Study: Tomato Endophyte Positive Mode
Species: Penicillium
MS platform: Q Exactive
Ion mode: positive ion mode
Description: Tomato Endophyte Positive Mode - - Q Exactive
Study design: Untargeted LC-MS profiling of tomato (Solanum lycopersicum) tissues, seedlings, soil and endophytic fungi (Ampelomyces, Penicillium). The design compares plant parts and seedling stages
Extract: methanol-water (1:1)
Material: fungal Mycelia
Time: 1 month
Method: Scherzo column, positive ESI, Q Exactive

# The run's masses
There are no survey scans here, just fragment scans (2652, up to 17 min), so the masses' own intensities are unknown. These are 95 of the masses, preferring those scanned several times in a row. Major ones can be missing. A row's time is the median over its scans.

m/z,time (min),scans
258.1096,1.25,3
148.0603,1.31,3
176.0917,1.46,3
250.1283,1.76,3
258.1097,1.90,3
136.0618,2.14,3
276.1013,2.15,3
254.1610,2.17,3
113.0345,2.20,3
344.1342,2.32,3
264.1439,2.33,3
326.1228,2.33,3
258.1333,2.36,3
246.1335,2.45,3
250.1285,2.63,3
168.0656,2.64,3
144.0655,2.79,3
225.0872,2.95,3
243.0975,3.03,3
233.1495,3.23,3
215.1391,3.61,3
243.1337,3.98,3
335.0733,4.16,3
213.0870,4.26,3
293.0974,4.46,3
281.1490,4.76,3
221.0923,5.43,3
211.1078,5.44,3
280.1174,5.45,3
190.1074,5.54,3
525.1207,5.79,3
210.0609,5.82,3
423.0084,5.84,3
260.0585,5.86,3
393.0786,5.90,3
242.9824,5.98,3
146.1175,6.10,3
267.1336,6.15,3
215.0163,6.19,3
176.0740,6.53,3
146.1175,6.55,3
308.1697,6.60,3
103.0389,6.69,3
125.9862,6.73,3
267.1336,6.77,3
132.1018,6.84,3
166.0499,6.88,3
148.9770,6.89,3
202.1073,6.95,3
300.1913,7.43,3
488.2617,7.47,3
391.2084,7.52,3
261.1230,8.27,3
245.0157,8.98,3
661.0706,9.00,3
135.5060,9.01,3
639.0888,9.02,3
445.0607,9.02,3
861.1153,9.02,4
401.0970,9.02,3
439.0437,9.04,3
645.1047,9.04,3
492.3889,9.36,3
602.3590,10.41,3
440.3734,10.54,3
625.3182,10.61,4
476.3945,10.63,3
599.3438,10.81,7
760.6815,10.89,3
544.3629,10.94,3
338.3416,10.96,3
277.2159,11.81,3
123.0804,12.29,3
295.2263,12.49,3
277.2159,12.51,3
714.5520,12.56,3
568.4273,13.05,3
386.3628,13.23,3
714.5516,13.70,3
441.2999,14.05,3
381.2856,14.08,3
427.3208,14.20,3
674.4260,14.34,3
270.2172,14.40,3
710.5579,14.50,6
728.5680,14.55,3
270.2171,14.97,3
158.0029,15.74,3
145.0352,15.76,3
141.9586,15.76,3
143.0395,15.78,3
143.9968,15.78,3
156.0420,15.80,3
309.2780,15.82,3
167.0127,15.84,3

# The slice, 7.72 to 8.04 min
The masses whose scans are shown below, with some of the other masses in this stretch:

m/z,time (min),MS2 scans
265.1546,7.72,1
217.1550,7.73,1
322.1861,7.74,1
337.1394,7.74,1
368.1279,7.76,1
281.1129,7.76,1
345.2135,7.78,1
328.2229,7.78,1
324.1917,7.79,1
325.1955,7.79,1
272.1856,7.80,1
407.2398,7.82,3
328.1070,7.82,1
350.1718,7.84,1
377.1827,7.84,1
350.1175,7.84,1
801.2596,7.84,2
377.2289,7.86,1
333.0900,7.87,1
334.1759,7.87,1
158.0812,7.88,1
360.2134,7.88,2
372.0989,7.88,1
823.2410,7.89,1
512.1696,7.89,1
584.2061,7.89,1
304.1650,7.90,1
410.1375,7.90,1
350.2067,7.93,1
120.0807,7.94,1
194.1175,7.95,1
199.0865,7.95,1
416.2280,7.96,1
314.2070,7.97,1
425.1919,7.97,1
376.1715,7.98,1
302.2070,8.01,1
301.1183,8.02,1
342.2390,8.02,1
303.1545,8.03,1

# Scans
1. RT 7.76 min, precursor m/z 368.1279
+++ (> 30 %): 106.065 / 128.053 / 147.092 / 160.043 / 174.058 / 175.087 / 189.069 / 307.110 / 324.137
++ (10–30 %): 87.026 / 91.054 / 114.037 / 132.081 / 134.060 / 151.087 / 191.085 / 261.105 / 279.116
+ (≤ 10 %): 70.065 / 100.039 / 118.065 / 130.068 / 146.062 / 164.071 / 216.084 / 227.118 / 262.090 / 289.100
Tentatively CC1(C)SC(C(NC(=O)C(N)c2ccccc2)C(=O)O)NC1C(=O)O or a related isomer (C16H21N3O5S, [M+H]+). Estimated probability 0.60. Likely class: Carboxylic acids and derivatives.
Assigned peaks:
  324.137 C15H22N3O3S+ (CO2 lost)
  307.110 C15H19N2O3S+ (CH3NO2 lost)
  289.100 C15H17N2O2S+ (CH5NO3 lost)
  279.116 C14H19N2O2S+ (C2H3NO3 lost)
  262.090 C14H16NO2S+
  261.105 C14H17N2OS+
  227.118 C14H15N2O+
  216.084 C13H14NS+
  175.087 C10H11N2O+
  174.058 C7H12NO2S+
  164.071 C9H10NO2+
  160.043 C6H10NO2S+
  151.087 C8H11N2O+
  147.092 C9H11N2+
  134.060 C8H8NO+
  132.081 C9H10N+
  130.068 C6H12NS+
  128.053 C6H10NS+
  118.065 C8H8N+
  114.037 C5H8NS+
  106.065 C7H8N+
  100.039 C4H6NO2+
  91.054 C7H7+
  87.026 C4H7S+
  70.065 C4H8N+

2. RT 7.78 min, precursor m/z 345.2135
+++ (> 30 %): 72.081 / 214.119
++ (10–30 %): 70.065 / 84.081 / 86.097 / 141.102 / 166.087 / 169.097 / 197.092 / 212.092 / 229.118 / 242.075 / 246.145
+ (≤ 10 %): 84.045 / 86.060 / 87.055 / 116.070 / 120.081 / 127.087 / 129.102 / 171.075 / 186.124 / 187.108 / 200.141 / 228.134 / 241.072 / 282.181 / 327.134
Ion C15H29N4O5+, likely [M+H]+ of C15H28N4O5; structure open. Estimated probability 0.93.
Assigned peaks:
  282.181 C14H24N3O3+ (CH5NO2 lost)
  246.145 C10H20N3O4+ (C5H9NO lost)
  229.118 C10H17N2O4+
  228.134 C10H18N3O3+
  214.119 C9H16N3O3+
  212.092 C10H14NO4+
  197.092 C9H13N2O3+
  187.108 C8H15N2O3+
  186.124 C8H16N3O2+
  169.097 C8H13N2O2+
  166.087 C9H12NO2+
  141.102 C7H13N2O+
  129.102 C6H13N2O+
  127.087 C6H11N2O+
  120.081 C8H10N+
  116.070 C5H10NO2+
  87.055 C3H7N2O+
  86.097 C5H12N+
  86.060 C4H8NO+
  84.081 C5H10N+
  84.045 C4H6NO+
  72.081 C4H10N+
  70.065 C4H8N+
Structure candidates for C15H28N4O5 [M+H]+, most likely first:
  Val-Asn-Ile, CCC(C)C(NC(=O)C(CC(N)=O)NC(=O)C(N)C(C)C)C(=O)O: 15%
  something else: 85%

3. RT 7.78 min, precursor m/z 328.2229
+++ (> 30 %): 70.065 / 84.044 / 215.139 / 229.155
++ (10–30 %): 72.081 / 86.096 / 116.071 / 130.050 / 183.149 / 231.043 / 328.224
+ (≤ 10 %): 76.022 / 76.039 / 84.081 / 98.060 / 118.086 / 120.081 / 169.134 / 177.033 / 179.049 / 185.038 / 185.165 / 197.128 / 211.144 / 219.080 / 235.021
Ion C16H30N3O4+, likely [M+H]+ of C16H29N3O4; structure open. Estimated probability 0.94.
Assigned peaks:
  328.224 C16H30N3O4+ precursor
  229.155 C11H21N2O3+ (C5H9NO lost)
  215.139 C10H19N2O3+
  211.144 C11H19N2O2+
  197.128 C10H17N2O2+
  183.149 C10H19N2O+
  169.134 C9H17N2O+
  130.050 C5H8NO3+
  118.086 C5H12NO2+
  116.071 C5H10NO2+
  86.096 C5H12N+
  84.044 C4H6NO+
  72.081 C4H10N+
  70.065 C4H8N+
Structure candidates for C16H29N3O4 [M+H]+, most likely first:
  Diprotin B, CC(C)CC(NC(=O)C1CCCN1C(=O)C(N)C(C)C)C(=O)O: 18%
  CCC(C)C(NC(=O)C1CCCN1C(=O)C(N)C(C)C)C(=O)O: 12%
  Ile-Pro-Val, CCC(C)C(N)C(=O)N1CCCC1C(=O)NC(C(=O)O)C(C)C: 11%
  Leu-Pro-Val, CC(C)CC(N)C(=O)N1CCCC1C(=O)NC(C(=O)O)C(C)C: 4%
  something else: 55%

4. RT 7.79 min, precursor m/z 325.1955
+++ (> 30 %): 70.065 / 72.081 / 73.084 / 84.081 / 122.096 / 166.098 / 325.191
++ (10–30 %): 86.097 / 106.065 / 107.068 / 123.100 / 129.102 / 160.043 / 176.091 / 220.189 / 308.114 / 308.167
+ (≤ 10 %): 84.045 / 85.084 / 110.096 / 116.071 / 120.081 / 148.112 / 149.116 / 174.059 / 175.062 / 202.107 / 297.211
Best ion formula, uncertain: C16H26N3O4+. The selected precursor is its M+1 isotope peak. Estimated probability 0.70.

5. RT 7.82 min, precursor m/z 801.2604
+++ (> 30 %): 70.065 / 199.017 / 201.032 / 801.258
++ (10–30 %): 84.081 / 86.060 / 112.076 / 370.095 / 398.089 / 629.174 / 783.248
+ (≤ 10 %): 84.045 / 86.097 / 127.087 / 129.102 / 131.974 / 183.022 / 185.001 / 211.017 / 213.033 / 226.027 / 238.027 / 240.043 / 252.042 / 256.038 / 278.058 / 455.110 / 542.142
Neutral losses: H2O to 783.248. By mass alone: 129.102 C6H13N2O+, 127.087 C6H11N2O+, 112.076 C6H10NO+, 86.097 C5H12N+, 86.060 C4H8NO+, 84.081 C5H10N+, 84.045 C4H6NO+, 70.065 C4H8N+. Commonly read as 70.065 (proline immonium), though other structures fit.

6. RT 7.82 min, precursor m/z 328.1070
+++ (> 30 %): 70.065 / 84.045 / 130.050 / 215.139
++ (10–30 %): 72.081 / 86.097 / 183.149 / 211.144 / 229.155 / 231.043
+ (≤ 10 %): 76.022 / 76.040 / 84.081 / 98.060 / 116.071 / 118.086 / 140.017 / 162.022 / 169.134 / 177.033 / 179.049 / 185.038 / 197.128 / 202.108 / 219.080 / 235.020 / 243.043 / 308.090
By mass alone: 169.134 C9H17N2O+, 130.050 C5H8NO3+, 118.086 C5H12NO2+, 86.097 C5H12N+, 84.045 C4H6NO+, 76.040 C2H6NO2+, 72.081 C4H10N+, 70.065 C4H8N+. Commonly read as 86.097 (leucine or isoleucine immonium), 84.045 (glutamate or glutamine fragment), 70.065 (proline immonium), though other structures fit.

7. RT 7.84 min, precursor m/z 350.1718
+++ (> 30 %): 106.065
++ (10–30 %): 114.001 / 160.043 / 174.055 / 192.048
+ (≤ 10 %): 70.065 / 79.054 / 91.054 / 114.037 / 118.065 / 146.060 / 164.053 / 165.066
By mass alone: 118.065 C8H8N+, 106.065 C7H8N+, 79.054 C6H7+, 70.065 C4H8N+.

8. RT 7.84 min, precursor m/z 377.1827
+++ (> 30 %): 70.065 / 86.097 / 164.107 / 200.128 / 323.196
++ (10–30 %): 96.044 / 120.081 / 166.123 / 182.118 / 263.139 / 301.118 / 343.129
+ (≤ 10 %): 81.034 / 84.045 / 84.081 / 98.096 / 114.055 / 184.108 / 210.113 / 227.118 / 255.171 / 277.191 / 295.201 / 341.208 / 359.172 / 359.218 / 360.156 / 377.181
By mass alone: 166.123 C10H16NO+, 164.107 C10H14NO+, 120.081 C8H10N+, 114.055 C5H8NO2+, 98.096 C6H12N+, 96.044 C5H6NO+, 86.097 C5H12N+, 84.081 C5H10N+, 81.034 C5H5O+, 70.065 C4H8N+. Commonly read as 120.081 (phenylalanine immonium), 86.097 (leucine or isoleucine immonium), 70.065 (proline immonium), though other structures fit.

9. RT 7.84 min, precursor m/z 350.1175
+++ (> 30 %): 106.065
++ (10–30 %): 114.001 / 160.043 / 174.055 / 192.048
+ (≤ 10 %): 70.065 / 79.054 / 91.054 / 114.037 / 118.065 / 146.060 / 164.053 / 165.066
Neutral formula C16H19N3O4S ([M+H]+); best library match Ampicillin, SMILES CC1(C)SC2C(N=C(O)C(N)c3ccccc3)C(=O)N2C1C(=O)O. (Organoheterocyclic compounds > Lactams).
Assigned peaks:
  192.048 C10H10NOS+
  174.055 C10H8NO2+
  165.066 C8H9N2O2+
  164.053 C9H10NS+
  160.043 C6H10NO2S+
  146.060 C9H8NO+
  118.065 C8H8N+
  114.037 C5H8NS+
  114.001 C4H4NOS+
  106.065 C7H8N+ from *C(N)c1ccccc1
  91.054 C7H7+ benzyl/tropylium
  79.054 C6H7+ from *c1ccccc1
  70.065 C4H8N+

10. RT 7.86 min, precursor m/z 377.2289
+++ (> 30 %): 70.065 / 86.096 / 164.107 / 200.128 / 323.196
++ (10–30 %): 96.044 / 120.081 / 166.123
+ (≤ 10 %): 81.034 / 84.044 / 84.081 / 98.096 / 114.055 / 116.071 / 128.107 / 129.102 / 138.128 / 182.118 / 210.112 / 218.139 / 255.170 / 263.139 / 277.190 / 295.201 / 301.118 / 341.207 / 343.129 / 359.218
Ion C17H33N2O7+, likely [M+H]+ of C17H32N2O7; structure open. A better scan would help confirm this. Estimated probability 0.80.
Assigned peaks:
  359.218 C17H31N2O6+ (H2O lost)
  341.207 C17H29N2O5+ (2 H2O lost)
  323.196 C17H27N2O4+ (3 H2O lost)
  295.201 C16H27N2O3+
  277.190 C16H25N2O2+
  263.139 C14H19N2O3+
  255.170 C13H23N2O3+
  200.128 C10H18NO3+
  182.118 C10H16NO2+
  166.123 C10H16NO+
  164.107 C10H14NO+
  120.081 C8H10N+
  116.071 C5H10NO2+
  114.055 C5H8NO2+
  98.096 C6H12N+
  96.044 C5H6NO+
  86.096 C5H12N+
  84.081 C5H10N+
  84.044 C4H6NO+
  81.034 C5H5O+
  70.065 C4H8N+

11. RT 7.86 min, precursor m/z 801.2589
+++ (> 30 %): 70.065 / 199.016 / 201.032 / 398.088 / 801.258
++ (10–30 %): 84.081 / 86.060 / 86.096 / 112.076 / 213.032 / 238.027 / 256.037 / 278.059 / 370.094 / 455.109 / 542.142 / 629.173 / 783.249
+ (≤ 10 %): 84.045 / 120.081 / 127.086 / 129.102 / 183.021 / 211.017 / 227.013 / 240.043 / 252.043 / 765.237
Neutral losses: H2O to 783.249. By mass alone: 129.102 C6H13N2O+, 120.081 C8H10N+, 112.076 C6H10NO+, 86.096 C5H12N+, 86.060 C4H8NO+, 84.081 C5H10N+, 84.045 C4H6NO+, 70.065 C4H8N+. Commonly read as 70.065 (proline immonium), though other structures fit.

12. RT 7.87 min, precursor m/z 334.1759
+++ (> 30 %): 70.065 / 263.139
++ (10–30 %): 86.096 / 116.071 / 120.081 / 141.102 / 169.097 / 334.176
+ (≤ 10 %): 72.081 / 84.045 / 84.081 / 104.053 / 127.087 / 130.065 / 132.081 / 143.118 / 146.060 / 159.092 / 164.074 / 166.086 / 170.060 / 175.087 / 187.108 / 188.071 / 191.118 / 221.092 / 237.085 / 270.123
Tentatively Ala-Phe-Pro, CC(N)C(=O)NC(Cc1ccccc1)C(=O)N1CCCC1C(=O)O or a related isomer (C17H23N3O4, [M+H]+). Estimated probability 0.52.
Assigned peaks:
  334.176 C17H24N3O4+ precursor
  270.123 C15H16N3O2+
  263.139 C14H19N2O3+ (C3H5NO lost)
  221.092 C11H13N2O3+
  188.071 C11H10NO2+
  187.108 C8H15N2O3+
  175.087 C10H11N2O+
  169.097 C8H13N2O2+
  166.086 C9H12NO2+
  159.092 C10H11N2+
  146.060 C9H8NO+
  141.102 C7H13N2O+
  132.081 C9H10N+
  130.065 C9H8N+
  120.081 C8H10N+
  116.071 C5H10NO2+
  86.096 C5H12N+
  84.081 C5H10N+
  84.045 C4H6NO+
  72.081 C4H10N+
  70.065 C4H8N+
Structure candidates for C17H23N3O4 [M+H]+, most likely first:
  Ala-Phe-Pro, CC(N)C(=O)NC(Cc1ccccc1)C(=O)N1CCCC1C(=O)O: 26%
  Ala-Pro-Phe, CC(N)C(=O)N1CCCC1C(=O)NC(Cc1ccccc1)C(=O)O: 22%
  something else: 52%

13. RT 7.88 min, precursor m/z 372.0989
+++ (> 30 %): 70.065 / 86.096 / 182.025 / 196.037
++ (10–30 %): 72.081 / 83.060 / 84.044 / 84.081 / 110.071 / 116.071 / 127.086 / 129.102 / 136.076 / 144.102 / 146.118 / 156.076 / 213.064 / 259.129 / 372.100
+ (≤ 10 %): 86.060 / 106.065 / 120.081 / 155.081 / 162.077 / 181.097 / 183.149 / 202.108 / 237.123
Elutes with scan 9, and together they fit one molecule, C16H19N3O4S, as [M+H]+ there and [M+Na]+ here. Tentatively Ampicillin, CC1(C)SC2C(NC(=O)C(N)c3ccccc3)C(=O)N2C1C(=O)O or a related isomer (C16H19N3O4S, [M+Na]+). A better scan would help confirm this. Estimated probability 0.68.
Assigned peaks:
  372.100 C16H19N3NaO4S+ precursor
  237.123 C12H17N2O3+
  213.064 C10H10N2NaO2+
  202.108 C9H16NO4+
  196.037 C10H7NNaO2+
  181.097 C9H13N2O2+
  162.077 C6H12NO4+
  156.076 C6H10N3O2+
  155.081 C7H11N2O2+
  144.102 C7H14NO2+
  136.076 C8H10NO+
  129.102 C6H13N2O+
  127.086 C6H11N2O+
  120.081 C8H10N+
  116.071 C5H10NO2+
  110.071 C5H8N3+
  106.065 C7H8N+
  86.096 C5H12N+
  86.060 C4H8NO+
  84.081 C5H10N+
  84.044 C4H6NO+
  83.060 C4H7N2+
  72.081 C4H10N+
  70.065 C4H8N+

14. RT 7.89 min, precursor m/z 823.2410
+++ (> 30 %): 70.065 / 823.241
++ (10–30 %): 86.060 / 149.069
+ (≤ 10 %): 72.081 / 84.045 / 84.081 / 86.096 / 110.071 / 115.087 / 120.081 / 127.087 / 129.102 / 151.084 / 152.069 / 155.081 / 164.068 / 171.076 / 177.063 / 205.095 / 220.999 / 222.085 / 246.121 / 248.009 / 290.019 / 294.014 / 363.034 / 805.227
By mass alone: 171.076 C7H11N2O3+, 155.081 C7H11N2O2+, 129.102 C6H13N2O+, 127.087 C6H11N2O+, 120.081 C8H10N+, 115.087 C5H11N2O+, 110.071 C5H8N3+, 86.096 C5H12N+, 86.060 C4H8NO+, 84.081 C5H10N+, 84.045 C4H6NO+, 72.081 C4H10N+, 70.065 C4H8N+. Commonly read as 70.065 (proline immonium), though other structures fit.

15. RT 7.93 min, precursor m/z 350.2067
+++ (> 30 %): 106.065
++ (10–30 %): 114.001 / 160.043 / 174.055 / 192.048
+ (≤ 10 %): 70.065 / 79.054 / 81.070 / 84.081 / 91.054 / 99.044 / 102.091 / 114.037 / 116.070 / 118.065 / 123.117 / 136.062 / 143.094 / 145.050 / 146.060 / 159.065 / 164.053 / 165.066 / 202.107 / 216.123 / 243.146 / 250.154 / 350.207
Best ion formula, uncertain: C18H28N3O4+. A better scan would help confirm this. Estimated probability 0.69.
Assigned peaks:
  350.207 C18H28N3O4+ precursor
  202.107 C9H16NO4+
  174.055 C10H8NO2+
  145.050 C6H9O4+
  123.117 C9H15+
  118.065 C8H8N+
  106.065 C7H8N+
  79.054 C6H7+
  70.065 C4H8N+
Structure candidates for C18H27N3O4 [M+H]+, most likely first:
  Phe-Ile-Ala, CCC(C)C(NC(=O)C(N)Cc1ccccc1)C(=O)NC(C)C(=O)O: 4%
  Leu-Phe-Ala, CC(C)CC(N)C(=O)NC(Cc1ccccc1)C(=O)NC(C)C(=O)O: 4%
  Ile-Phe-Ala, CCC(C)C(N)C(=O)NC(Cc1ccccc1)C(=O)NC(C)C(=O)O: 3%
  something else: 89%

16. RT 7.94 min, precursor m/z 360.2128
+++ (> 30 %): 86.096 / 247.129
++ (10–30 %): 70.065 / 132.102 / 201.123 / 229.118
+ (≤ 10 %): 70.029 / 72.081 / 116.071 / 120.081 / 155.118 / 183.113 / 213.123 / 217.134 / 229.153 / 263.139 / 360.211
Ion C16H30N3O6+, likely [M+H]+ of C16H29N3O6; structure open. Estimated probability 0.97.
Assigned peaks:
  360.211 C16H30N3O6+ precursor
  263.139 C14H19N2O3+
  247.129 C10H19N2O5+
  229.118 C10H17N2O4+
  201.123 C9H17N2O3+
  132.102 C6H14NO2+
  120.081 C8H10N+
  86.096 C5H12N+
  72.081 C4H10N+
  70.065 C4H8N+
  70.029 C3H4NO+
Structure candidates for C16H29N3O6 [M+H]+, most likely first:
  Ile-Asp-Ile, CCC(C)C(N)C(=O)NC(CC(=O)O)C(=O)NC(C(=O)O)C(C)CC: 13%
  Leu-Asp-Ile, CCC(C)C(NC(=O)C(CC(=O)O)NC(=O)C(N)CC(C)C)C(=O)O: 8%
  Ile-Asp-Leu, CCC(C)C(N)C(=O)NC(CC(=O)O)C(=O)NC(CC(C)C)C(=O)O: 6%
  Leu-Asp-Leu, CC(C)CC(N)C(=O)NC(CC(=O)O)C(=O)NC(CC(C)C)C(=O)O: 6%
  something else: 67%

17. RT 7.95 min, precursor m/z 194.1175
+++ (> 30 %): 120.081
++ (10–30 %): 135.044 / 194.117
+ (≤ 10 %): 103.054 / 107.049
[M+H]+ of C11H15NO2, probably Ethyl L-phenylalanate, CCOC(=O)C(N)Cc1ccccc1. Estimated probability 0.80. Likely class: Carboxylic acids and derivatives.
Assigned peaks:
  194.117 C11H16NO2+ precursor
  135.044 C8H7O2+ (C3H9N lost)
  120.081 C8H10N+ phenylalanine immonium
Structure candidates for C11H15NO2 [M+H]+, most likely first:
  Ethyl L-phenylalanate, CCOC(=O)C(N)Cc1ccccc1: 80%
  something else: 20%

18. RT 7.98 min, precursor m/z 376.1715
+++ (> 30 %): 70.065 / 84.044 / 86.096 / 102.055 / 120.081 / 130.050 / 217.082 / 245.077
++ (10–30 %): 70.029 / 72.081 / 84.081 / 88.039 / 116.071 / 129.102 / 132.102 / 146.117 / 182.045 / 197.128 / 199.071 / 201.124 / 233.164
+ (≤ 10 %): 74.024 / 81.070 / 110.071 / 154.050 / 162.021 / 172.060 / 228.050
Ion C15H26N3O8+, likely [M+H]+ of C15H25N3O8; structure open. Estimated probability 0.97.
Assigned peaks:
  245.077 C9H13N2O6+
  233.164 C14H21N2O+
  228.050 C9H10NO6+
  217.082 C8H13N2O5+
  201.124 C9H17N2O3+
  199.071 C8H11N2O4+
  197.128 C10H17N2O2+
  182.045 C8H8NO4+
  172.060 C7H10NO4+
  154.050 C7H8NO3+
  146.117 C7H16NO2+
  132.102 C6H14NO2+
  130.050 C5H8NO3+
  129.102 C6H13N2O+
  120.081 C8H10N+
  116.071 C5H10NO2+
  110.071 C5H8N3+
  102.055 C4H8NO2+
  88.039 C3H6NO2+
  86.096 C5H12N+
  84.081 C5H10N+
  84.044 C4H6NO+
  81.070 C6H9+
  74.024 C2H4NO2+
  72.081 C4H10N+
  70.065 C4H8N+
  70.029 C3H4NO+
Structure candidates for C15H25N3O8 [M+H]+, most likely first:
  Asp-Glu-Ile, CCC(C)C(NC(=O)C(CCC(=O)O)NC(=O)C(N)CC(=O)O)C(=O)O: 9%
  Asp-Glu-Leu, CC(C)CC(NC(=O)C(CCC(=O)O)NC(=O)C(N)CC(=O)O)C(=O)O: 8%
  something else: 83%

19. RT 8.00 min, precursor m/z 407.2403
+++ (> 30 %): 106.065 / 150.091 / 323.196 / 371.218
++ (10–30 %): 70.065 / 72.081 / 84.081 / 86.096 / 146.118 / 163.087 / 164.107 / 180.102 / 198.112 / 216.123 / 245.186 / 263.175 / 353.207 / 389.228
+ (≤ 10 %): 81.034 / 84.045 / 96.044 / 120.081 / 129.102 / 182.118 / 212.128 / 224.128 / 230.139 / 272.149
Tentative formulas, best first: C19H31N6O4+, score 0.50; C18H35N2O8+, score 0.09. The first would be C19H30N6O4 as [M+H]+. Under C19H31N6O4+: assigned product ions: 389.228 C19H29N6O3+, 371.218 C19H27N6O2+, 353.207 C19H25N6O+, 323.196 C17H27N2O4+, 263.175 C15H23N2O2+, 245.186 C12H25N2O3+, 230.139 C11H20NO4+, 224.128 C12H18NO3+, 216.123 C10H18NO4+, 212.128 C11H18NO3+, 198.112 C10H16NO3+, 182.118 C10H16NO2+, 180.102 C10H14NO2+, 164.107 C10H14NO+, 163.087 C9H11N2O+, 150.091 C9H12NO+, 146.118 C7H16NO2+, 129.102 C6H13N2O+, 120.081 C8H10N+, 106.065 C7H8N+, 96.044 C5H6NO+, 86.096 C5H12N+, 84.081 C5H10N+, 84.045 C4H6NO+, 81.034 C5H5O+, 72.081 C4H10N+, 70.065 C4H8N+.

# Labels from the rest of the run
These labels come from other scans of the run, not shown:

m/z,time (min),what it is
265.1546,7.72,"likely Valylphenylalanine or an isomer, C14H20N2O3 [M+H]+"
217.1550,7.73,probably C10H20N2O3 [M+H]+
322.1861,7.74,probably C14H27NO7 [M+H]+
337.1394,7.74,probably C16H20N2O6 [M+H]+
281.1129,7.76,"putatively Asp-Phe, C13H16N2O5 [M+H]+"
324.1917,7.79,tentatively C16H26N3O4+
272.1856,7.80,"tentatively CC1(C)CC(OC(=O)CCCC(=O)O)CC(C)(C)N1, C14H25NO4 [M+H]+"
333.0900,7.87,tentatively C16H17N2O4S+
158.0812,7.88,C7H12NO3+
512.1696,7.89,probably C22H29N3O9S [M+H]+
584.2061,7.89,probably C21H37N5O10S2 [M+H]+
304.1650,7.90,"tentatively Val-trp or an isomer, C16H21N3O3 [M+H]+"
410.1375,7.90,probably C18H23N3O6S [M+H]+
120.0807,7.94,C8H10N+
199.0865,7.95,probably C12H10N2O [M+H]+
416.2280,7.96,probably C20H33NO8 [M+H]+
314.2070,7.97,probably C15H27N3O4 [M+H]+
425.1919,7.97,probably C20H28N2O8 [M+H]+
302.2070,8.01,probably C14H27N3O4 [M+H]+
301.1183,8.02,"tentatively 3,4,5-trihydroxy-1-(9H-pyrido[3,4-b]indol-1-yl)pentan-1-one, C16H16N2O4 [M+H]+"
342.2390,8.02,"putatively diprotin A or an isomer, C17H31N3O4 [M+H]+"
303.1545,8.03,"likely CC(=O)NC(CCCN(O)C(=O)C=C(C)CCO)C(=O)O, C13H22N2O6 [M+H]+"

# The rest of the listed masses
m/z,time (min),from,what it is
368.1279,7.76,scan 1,"tentatively CC1(C)SC(C(NC(=O)C(N)c2ccccc2)C(=O)O)NC1C(=O)O or an isomer, C16H21N3O5S [M+H]+"
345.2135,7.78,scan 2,probably C15H28N4O5 [M+H]+
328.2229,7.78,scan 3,probably C16H29N3O4 [M+H]+
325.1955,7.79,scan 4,perhaps an isotope peak of C16H26N3O4+
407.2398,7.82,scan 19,unknown
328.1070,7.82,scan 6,unknown
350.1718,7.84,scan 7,unknown
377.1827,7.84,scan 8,unknown
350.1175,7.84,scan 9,"putatively Ampicillin, C16H19N3O4S [M+H]+"
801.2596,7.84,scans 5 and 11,unknown
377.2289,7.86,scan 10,probably C17H32N2O7 [M+H]+
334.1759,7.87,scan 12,"tentatively Ala-Phe-Pro or an isomer, C17H23N3O4 [M+H]+"
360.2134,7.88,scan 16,probably C16H29N3O6 [M+H]+
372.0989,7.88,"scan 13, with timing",probably [M+Na]+ of the molecule that gives 350.1175 (putatively Ampicillin)
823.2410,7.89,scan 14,unknown
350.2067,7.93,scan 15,tentatively C18H28N3O4+
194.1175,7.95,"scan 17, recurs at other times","likely Ethyl L-phenylalanate, C11H15NO2 [M+H]+ (perhaps background, or a peak's tail)"
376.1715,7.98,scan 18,probably C15H25N3O8 [M+H]+

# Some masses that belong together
- At 7.84 min, 2 masses probably come from one molecule, putatively Ampicillin (C16H19N3O4S): 350.1175 [M+H]+ and 372.0989 [M+Na]+.